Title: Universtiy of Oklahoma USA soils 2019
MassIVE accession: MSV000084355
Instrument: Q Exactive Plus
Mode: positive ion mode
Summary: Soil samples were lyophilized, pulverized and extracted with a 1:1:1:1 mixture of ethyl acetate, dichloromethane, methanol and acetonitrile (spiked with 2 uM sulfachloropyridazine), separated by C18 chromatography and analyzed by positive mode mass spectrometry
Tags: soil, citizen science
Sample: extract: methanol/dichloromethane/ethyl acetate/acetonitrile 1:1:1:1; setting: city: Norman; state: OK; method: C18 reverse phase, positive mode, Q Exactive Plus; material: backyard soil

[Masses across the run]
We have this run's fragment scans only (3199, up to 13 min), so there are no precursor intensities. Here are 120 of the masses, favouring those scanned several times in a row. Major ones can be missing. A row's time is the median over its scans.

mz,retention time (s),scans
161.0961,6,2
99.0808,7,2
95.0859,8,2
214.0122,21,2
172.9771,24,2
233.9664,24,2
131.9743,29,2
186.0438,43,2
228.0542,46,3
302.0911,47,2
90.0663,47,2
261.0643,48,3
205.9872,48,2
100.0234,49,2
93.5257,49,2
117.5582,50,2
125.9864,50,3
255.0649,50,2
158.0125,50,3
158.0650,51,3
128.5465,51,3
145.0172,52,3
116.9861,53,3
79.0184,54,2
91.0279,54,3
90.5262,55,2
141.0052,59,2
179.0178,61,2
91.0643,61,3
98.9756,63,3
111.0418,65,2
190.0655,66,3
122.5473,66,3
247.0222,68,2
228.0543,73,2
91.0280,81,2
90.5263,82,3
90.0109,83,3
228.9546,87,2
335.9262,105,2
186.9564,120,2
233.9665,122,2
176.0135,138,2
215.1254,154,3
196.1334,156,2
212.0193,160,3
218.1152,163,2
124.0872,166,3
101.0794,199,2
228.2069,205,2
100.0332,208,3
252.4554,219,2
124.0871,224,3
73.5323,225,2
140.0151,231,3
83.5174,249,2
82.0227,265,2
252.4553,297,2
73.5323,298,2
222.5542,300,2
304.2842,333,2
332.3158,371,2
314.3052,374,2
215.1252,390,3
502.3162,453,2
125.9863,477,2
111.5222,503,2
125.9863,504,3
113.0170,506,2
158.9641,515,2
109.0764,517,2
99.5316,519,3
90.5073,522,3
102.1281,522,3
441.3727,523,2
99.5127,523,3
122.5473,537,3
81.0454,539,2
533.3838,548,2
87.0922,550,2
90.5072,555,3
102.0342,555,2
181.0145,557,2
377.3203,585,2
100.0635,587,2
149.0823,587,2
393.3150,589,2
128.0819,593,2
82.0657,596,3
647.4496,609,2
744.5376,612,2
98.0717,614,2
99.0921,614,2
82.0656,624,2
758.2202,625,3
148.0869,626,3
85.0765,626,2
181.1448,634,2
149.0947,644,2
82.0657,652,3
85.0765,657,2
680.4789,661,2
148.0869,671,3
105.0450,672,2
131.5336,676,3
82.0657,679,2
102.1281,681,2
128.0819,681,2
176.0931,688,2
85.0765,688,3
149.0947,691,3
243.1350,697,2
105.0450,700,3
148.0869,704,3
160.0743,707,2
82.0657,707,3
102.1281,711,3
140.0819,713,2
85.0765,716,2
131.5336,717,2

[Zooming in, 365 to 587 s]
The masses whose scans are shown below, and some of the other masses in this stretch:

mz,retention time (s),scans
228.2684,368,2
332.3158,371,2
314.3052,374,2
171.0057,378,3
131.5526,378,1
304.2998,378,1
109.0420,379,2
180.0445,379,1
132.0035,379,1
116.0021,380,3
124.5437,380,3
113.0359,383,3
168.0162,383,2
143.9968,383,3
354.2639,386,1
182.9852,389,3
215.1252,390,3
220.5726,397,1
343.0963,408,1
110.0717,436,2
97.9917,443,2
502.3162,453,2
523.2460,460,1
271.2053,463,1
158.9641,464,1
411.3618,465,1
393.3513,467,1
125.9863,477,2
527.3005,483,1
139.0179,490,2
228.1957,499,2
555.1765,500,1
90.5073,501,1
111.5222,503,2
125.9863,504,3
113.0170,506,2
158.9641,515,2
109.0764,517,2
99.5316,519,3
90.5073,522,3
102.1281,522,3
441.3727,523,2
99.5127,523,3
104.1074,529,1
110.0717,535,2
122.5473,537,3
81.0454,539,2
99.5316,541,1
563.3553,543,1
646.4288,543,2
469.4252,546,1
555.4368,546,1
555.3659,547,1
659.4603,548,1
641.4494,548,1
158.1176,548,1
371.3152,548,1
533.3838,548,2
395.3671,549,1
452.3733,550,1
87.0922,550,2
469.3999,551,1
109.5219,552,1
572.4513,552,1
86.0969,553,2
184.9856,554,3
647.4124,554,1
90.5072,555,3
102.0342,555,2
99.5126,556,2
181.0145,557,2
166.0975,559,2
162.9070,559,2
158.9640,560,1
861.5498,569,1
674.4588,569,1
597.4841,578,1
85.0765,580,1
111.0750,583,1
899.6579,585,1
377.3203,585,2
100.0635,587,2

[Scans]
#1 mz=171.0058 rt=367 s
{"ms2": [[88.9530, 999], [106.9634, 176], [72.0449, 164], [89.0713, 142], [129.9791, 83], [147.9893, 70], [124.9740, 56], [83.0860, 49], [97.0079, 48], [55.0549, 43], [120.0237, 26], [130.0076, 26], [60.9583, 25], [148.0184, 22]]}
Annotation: Composition C8H4NaO3+; not identified further. This ion alone may not settle the call. Some main peaks are unassigned, so the spectrum may be mixed.

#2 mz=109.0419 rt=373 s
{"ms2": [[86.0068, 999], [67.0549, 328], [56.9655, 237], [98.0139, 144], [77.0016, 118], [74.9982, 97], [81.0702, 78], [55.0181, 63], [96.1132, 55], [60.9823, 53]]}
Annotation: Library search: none. No confident formula.

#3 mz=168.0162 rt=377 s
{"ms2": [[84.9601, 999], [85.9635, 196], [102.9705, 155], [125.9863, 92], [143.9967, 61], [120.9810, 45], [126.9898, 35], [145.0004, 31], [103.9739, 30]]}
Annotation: Likely inorganic or metal-containing ion.

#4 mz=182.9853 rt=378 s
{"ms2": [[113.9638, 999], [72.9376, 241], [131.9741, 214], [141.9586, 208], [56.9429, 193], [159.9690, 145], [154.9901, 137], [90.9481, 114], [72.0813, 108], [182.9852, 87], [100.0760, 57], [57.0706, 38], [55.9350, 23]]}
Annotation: Likely inorganic or metal-containing ion.

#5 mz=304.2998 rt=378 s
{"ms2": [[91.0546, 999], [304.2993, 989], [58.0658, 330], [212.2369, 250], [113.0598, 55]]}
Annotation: [M]+ of C21H38N; a weak lead is Benzododecinium, CCCCCCCCCCCC[N+](C)(C)Cc1ccccc1 or something close to it.
Annotated peaks:
58.0658 C3H8N+
91.0546 C7H7+
212.2369 C14H30N+ loss of C7H8
304.2993 precursor

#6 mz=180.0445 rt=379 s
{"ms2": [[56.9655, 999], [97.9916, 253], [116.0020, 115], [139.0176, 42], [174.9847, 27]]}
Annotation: Reads as calcium adduct ion (CaC6H10N3O+).

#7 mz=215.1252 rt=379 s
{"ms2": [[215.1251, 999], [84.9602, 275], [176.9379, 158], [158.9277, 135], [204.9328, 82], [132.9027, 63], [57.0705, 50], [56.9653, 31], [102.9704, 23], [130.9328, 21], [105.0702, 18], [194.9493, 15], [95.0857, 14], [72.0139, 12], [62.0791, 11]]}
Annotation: Likely inorganic or metal-containing ion.

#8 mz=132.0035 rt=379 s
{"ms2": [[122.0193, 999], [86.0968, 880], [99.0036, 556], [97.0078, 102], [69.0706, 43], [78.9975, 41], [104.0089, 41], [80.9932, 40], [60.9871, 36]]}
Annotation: Reads as magnesium adduct ion (MgC4H5O2Na+).

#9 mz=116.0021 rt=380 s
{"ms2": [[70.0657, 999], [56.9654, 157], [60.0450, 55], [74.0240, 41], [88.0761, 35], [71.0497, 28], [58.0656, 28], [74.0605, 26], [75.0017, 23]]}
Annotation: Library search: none. No confident formula.

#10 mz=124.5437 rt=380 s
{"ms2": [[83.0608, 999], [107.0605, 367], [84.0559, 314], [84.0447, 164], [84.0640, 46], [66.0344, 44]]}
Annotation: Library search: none. No confident formula.

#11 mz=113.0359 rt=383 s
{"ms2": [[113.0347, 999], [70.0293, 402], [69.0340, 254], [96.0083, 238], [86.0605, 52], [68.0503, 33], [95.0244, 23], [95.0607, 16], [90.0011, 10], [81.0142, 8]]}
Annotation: Tentatively Uracil, O=c1cc[nH]c(=O)[nH]1 (C4H4N2O2, [M+H]+).
Annotated peaks:
70.0293 C3H4NO+ loss of HNCO
95.0244 C4H3N2O+ loss of H2O
96.0083 C4H2NO2+ loss of NH3
113.0347 precursor
Candidates for C4H4N2O2 [M+H]+, with the chance of each:
Uracil, O=c1cc[nH]c(=O)[nH]1 0.52
something else 0.48

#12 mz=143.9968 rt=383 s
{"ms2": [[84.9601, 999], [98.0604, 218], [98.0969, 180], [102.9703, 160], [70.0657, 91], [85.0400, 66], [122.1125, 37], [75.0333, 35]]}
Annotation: Likely inorganic or metal-containing ion. This scan alone may not settle the call.

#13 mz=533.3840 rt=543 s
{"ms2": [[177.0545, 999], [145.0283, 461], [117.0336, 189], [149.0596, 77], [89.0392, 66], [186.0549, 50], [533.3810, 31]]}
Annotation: [M+H]+ of C32H52O6; probably COc1cc(C=CC(=O)OCCCCCCCCCCCCCCCCCCCCCC(=O)O)ccc1O or a near isomer.
Annotated peaks:
89.0392 C7H5+
117.0336 C8H5O+
145.0283 C9H5O2+
149.0596 C9H9O2+
177.0545 C10H9O3+
533.3810 precursor

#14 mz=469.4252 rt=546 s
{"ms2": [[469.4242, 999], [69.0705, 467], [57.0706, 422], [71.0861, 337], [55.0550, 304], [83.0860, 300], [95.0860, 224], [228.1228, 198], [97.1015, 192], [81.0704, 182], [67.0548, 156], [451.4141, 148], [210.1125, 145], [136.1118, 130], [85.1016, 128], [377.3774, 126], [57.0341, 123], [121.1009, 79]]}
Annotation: Likely the lipid MG 26:1 (C29H56O4, [M+H]+).
Annotated peaks:
55.0550 C4H7+
57.0341 C3H5O+
57.0706 C4H9+
67.0548 C5H7+
69.0705 C5H9+
71.0861 C5H11+
81.0704 C6H9+
83.0860 C6H11+
85.1016 C6H13+
95.0860 C7H11+
97.1015 C7H13+
121.1009 C9H13+
377.3774 C26H49O+ loss of C3H8O3
451.4141 C29H55O3+ loss of H2O
469.4242 precursor

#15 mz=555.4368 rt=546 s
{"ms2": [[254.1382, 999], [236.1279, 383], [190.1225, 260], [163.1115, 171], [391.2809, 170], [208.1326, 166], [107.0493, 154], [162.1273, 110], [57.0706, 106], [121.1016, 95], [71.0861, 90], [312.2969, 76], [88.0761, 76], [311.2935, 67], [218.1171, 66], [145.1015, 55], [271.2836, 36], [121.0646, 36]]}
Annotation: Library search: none. Formula candidates: C31H59N2O6+, score 0.38. Small ions: 162.1273 C11H16N+, 145.1015 C11H13+, 121.1016 C9H13+, 88.0761 C4H10NO+, 71.0861 C5H11+, 57.0706 C4H9+.

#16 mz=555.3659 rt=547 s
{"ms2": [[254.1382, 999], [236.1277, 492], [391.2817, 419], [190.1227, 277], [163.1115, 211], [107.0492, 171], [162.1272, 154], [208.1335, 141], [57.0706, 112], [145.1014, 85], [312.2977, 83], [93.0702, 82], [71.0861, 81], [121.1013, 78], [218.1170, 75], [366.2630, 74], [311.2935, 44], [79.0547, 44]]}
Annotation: Appears at about the same time as scan 13, and the two masses fit one molecule, C32H52O6, as [M+H]+ there and [M+Na]+ here. The ion is then C32H52NaO6+.

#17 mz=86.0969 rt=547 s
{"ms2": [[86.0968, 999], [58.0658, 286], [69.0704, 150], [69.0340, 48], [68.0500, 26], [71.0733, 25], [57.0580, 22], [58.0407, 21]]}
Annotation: Likely formula C5H11N ([M+H]+, ion C5H12N+).
Annotated peaks:
58.0658 C3H8N+ loss of C2H4
69.0704 C5H9+ loss of NH3
86.0968 precursor

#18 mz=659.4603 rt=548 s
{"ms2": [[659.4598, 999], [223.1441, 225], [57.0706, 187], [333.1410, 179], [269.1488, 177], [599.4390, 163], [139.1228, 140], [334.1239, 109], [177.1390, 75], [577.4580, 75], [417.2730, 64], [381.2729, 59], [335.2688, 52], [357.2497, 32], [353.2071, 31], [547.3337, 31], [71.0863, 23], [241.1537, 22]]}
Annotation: Ion formula probably C36H64N2NaO7+.
Annotated peaks:
57.0706 C4H9+
71.0863 C5H11+
139.1228 C8H15N2+
177.1390 C11H17N2+
223.1441 C12H19N2O2+
381.2729 C19H38N2NaO4+
547.3337 C28H48N2NaO7+
599.4390 C34H60N2NaO5+ loss of C2H4O2
659.4598 precursor

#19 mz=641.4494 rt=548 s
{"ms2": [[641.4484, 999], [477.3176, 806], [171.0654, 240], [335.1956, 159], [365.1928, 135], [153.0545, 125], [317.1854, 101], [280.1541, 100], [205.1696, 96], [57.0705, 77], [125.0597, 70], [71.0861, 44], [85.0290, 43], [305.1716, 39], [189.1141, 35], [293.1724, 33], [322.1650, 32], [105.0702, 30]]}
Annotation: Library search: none. No confident formula. Small ions: 85.0290 C4H5O2+, 71.0861 C5H11+, 57.0705 C4H9+.

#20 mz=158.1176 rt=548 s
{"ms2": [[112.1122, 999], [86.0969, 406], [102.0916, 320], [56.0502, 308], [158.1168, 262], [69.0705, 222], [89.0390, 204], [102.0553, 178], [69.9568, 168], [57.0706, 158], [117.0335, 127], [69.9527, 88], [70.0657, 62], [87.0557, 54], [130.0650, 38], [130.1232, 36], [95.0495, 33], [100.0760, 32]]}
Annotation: Likely formula C8H15NO2 ([M+H]+, ion C8H16NO2+).
Annotated peaks:
56.0502 C3H6N+
57.0706 C4H9+
69.0705 C5H9+ loss of C3H7NO2
70.0657 C4H8N+ loss of C4H8O2
86.0969 C5H12N+ loss of C3H4O2
102.0553 C4H8NO2+ loss of C4H8
102.0916 C5H12NO+ loss of C3H4O
112.1122 C7H14N+ loss of CH2O2
158.1168 precursor
Candidates for C8H15NO2 [M+H]+, with the chance of each:
2-(ethenylamino)-4-methylpentanoic acid, C=CNC(CC(C)C)C(=O)O 0.12
2-methyl-4-(2-methylpropyl)-1,3-oxazolidin-5-one, CC(C)CC1NC(C)OC1=O 0.04
something else 0.84

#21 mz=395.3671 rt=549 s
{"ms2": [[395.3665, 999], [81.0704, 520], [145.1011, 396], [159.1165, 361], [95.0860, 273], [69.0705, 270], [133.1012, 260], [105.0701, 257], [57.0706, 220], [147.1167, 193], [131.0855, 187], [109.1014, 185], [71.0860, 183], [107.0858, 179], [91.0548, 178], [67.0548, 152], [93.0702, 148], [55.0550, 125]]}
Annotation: Likely formula C29H50O2 ([M+H-2H2O]+, ion C29H47+).
Annotated peaks:
55.0550 C4H7+
57.0706 C4H9+
67.0548 C5H7+
69.0705 C5H9+
71.0860 C5H11+
81.0704 C6H9+
91.0548 C7H7+
93.0702 C7H9+
95.0860 C7H11+
105.0701 C8H9+
107.0858 C8H11+
109.1014 C8H13+
131.0855 C10H11+
133.1012 C10H13+
145.1011 C11H13+
147.1167 C11H15+
159.1165 C12H15+
395.3665 precursor

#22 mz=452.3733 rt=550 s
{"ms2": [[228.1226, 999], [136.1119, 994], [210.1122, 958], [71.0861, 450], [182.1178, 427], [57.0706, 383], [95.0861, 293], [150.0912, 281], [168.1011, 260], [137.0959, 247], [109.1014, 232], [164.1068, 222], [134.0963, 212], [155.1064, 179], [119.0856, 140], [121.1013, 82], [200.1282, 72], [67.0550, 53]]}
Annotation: Ion formula probably C27H50NO4+.
Annotated peaks:
57.0706 C4H9+
67.0550 C5H7+
71.0861 C5H11+
95.0861 C7H11+
109.1014 C8H13+
119.0856 C9H11+
121.1013 C9H13+
134.0963 C9H12N+
136.1119 C9H14N+
137.0959 C9H13O+
150.0912 C9H12NO+
155.1064 C9H15O2+
164.1068 C10H14NO+
182.1178 C10H16NO2+
200.1282 C10H18NO3+
210.1122 C11H16NO3+
228.1226 C11H18NO4+

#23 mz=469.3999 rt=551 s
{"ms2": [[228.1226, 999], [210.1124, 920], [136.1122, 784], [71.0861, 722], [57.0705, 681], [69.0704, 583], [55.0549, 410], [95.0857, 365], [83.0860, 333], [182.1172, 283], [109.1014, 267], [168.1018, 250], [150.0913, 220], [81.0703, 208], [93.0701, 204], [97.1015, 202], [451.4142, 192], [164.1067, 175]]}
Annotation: Ion formula probably C27H53N2O4+.
Annotated peaks:
55.0549 C4H7+
57.0705 C4H9+
69.0704 C5H9+
71.0861 C5H11+
81.0703 C6H9+
83.0860 C6H11+
93.0701 C7H9+
95.0857 C7H11+
97.1015 C7H13+
109.1014 C8H13+
136.1122 C9H14N+
150.0913 C9H12NO+
164.1067 C10H14NO+
168.1018 C9H14NO2+
182.1172 C10H16NO2+
210.1124 C11H16NO3+
228.1226 C11H18NO4+

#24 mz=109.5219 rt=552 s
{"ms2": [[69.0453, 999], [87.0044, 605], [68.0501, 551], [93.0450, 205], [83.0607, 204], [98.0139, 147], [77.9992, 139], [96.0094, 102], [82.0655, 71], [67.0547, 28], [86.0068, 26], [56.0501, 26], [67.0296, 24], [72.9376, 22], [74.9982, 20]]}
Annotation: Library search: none. No confident formula.

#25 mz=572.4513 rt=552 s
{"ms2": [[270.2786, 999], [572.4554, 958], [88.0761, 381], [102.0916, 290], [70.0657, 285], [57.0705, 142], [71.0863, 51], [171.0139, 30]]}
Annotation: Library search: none. Formula candidates: C32H62NO7+, score 0.82. If C32H62NO7+: fragment formulas: 270.2786 C17H36NO+, 102.0916 C5H12NO+, 88.0761 C4H10NO+, 71.0863 C5H11+, 70.0657 C4H8N+, 57.0705 C4H9+.

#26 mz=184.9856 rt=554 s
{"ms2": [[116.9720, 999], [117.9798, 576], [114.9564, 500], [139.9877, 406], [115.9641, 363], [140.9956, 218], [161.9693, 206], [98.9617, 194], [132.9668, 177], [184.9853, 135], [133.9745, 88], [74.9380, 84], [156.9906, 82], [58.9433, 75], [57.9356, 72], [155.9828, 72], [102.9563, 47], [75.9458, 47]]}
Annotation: Likely inorganic or metal-containing ion.

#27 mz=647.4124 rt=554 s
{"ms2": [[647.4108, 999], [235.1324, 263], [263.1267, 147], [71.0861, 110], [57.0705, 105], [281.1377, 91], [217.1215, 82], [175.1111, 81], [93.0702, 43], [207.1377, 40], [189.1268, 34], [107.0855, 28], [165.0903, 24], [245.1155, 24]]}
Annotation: Ion formula probably C35H60NaO9+. This scan alone may not settle the call.
Annotated peaks:
57.0705 C4H9+
71.0861 C5H11+
93.0702 C7H9+
107.0855 C8H11+
175.1111 C12H15O+
189.1268 C13H17O+
207.1377 C13H19O2+
235.1324 C14H19O3+
245.1155 C13H18NaO3+
647.4108 precursor

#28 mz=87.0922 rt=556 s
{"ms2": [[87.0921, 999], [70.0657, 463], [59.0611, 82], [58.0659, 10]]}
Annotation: Tentatively Piperazine, C1CNCCN1 (C4H10N2, [M+H]+).
Annotated peaks:
59.0611 C2H7N2+ loss of C2H4
70.0657 C4H8N+ loss of NH3
87.0921 precursor
Candidates for C4H10N2 [M+H]+, with the chance of each:
Piperazine, C1CNCCN1 0.70
pyrrolidin-3-amine, NC1CCNC1 0.04
something else 0.26

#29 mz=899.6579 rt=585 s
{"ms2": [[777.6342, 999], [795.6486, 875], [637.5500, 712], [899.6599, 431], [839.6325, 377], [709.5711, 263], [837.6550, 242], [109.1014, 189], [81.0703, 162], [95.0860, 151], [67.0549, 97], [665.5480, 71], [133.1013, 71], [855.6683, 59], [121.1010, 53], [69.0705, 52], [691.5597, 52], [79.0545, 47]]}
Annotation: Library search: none. No confident formula. Small ions: 133.1013 C10H13+, 121.1010 C9H13+, 109.1014 C8H13+, 95.0860 C7H11+, 81.0703 C6H9+, 69.0705 C5H9+, 67.0549 C5H7+.

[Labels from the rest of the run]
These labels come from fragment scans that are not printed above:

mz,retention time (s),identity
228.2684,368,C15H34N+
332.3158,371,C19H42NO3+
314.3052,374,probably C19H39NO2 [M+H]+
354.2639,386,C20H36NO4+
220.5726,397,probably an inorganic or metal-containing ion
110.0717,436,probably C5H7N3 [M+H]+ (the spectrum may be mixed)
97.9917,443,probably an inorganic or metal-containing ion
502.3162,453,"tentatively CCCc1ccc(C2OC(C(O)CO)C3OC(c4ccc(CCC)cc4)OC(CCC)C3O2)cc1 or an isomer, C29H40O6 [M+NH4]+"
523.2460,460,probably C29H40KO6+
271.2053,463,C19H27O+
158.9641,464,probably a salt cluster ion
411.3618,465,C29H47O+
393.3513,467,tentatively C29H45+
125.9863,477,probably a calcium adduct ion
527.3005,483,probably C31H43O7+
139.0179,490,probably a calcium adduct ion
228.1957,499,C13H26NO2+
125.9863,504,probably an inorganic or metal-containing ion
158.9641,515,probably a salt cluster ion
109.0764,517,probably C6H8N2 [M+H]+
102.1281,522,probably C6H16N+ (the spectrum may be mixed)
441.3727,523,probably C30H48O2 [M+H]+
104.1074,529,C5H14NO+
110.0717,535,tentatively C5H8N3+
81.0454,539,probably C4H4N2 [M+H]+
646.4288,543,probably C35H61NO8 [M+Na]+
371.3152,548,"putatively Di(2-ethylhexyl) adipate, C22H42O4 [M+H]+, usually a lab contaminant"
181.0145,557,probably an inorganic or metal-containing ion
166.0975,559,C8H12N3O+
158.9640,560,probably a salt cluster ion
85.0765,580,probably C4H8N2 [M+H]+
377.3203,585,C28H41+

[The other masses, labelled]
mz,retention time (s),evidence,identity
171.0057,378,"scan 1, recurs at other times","probably C8H4NaO3+ (the spectrum may be mixed) (perhaps background, or a peak's tail)"
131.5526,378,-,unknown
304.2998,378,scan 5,"tentatively Benzododecinium or an isomer, C21H38N [M]+, usually a lab contaminant"
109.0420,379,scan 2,unknown
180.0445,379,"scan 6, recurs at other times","probably a calcium adduct ion (perhaps background, or a peak's tail)"
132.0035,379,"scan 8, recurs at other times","probably a magnesium adduct ion (perhaps background, or a peak's tail)"
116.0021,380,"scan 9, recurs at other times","unknown (perhaps background, or a peak's tail)"
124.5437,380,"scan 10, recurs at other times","unknown (perhaps background, or a peak's tail)"
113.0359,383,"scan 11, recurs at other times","tentatively Uracil, C4H4N2O2 [M+H]+ (perhaps background, or a peak's tail)"
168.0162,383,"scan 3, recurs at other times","probably an inorganic or metal-containing ion (perhaps background, or a peak's tail)"
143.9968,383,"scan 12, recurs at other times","probably an inorganic or metal-containing ion (perhaps background, or a peak's tail)"
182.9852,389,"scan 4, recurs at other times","probably an inorganic or metal-containing ion (perhaps background, or a peak's tail)"
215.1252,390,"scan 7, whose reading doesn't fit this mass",unknown
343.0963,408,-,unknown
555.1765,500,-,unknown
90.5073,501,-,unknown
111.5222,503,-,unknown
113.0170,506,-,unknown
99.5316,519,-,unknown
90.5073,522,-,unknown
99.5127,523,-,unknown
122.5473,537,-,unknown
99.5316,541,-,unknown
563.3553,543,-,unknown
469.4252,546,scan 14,"likely MG 26:1, C29H56O4 [M+H]+"
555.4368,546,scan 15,unknown
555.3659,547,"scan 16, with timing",probably [M+Na]+ of the molecule that gives 533.3838 (C32H52O6)
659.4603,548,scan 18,tentatively C36H64N2NaO7+
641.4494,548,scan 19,unknown
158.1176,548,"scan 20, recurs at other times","probably C8H15NO2 [M+H]+ (perhaps background, or a peak's tail)"
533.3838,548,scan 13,"likely COc1cc(C=CC(=O)OCCCCCCCCCCCCCCCCCCCCCC(=O)O)ccc1O or an isomer, C32H52O6 [M+H]+"
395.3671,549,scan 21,probably C29H50O2 [M+H-2H2O]+
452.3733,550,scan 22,tentatively C27H50NO4+
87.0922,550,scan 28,"tentatively Piperazine, C4H10N2 [M+H]+"
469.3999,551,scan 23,tentatively C27H53N2O4+
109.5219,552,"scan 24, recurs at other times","unknown (perhaps background, or a peak's tail)"
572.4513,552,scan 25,unknown
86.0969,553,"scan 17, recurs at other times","probably C5H11N [M+H]+ (perhaps background, or a peak's tail)"
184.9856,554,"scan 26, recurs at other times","probably an inorganic or metal-containing ion (perhaps background, or a peak's tail)"
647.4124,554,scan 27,tentatively C35H60NaO9+
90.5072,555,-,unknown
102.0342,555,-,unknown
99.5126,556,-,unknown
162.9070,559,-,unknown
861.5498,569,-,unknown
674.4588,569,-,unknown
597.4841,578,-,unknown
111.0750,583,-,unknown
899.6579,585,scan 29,unknown
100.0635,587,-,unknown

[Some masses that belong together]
- At 548 s, 2 masses probably come from one molecule, likely COc1cc(C=CC(=O)OCCCCCCCCCCCCCCCCCCCCCC(=O)O)ccc1O or an isomer (C32H52O6): 533.3838 [M+H]+ and 555.3659 [M+Na]+.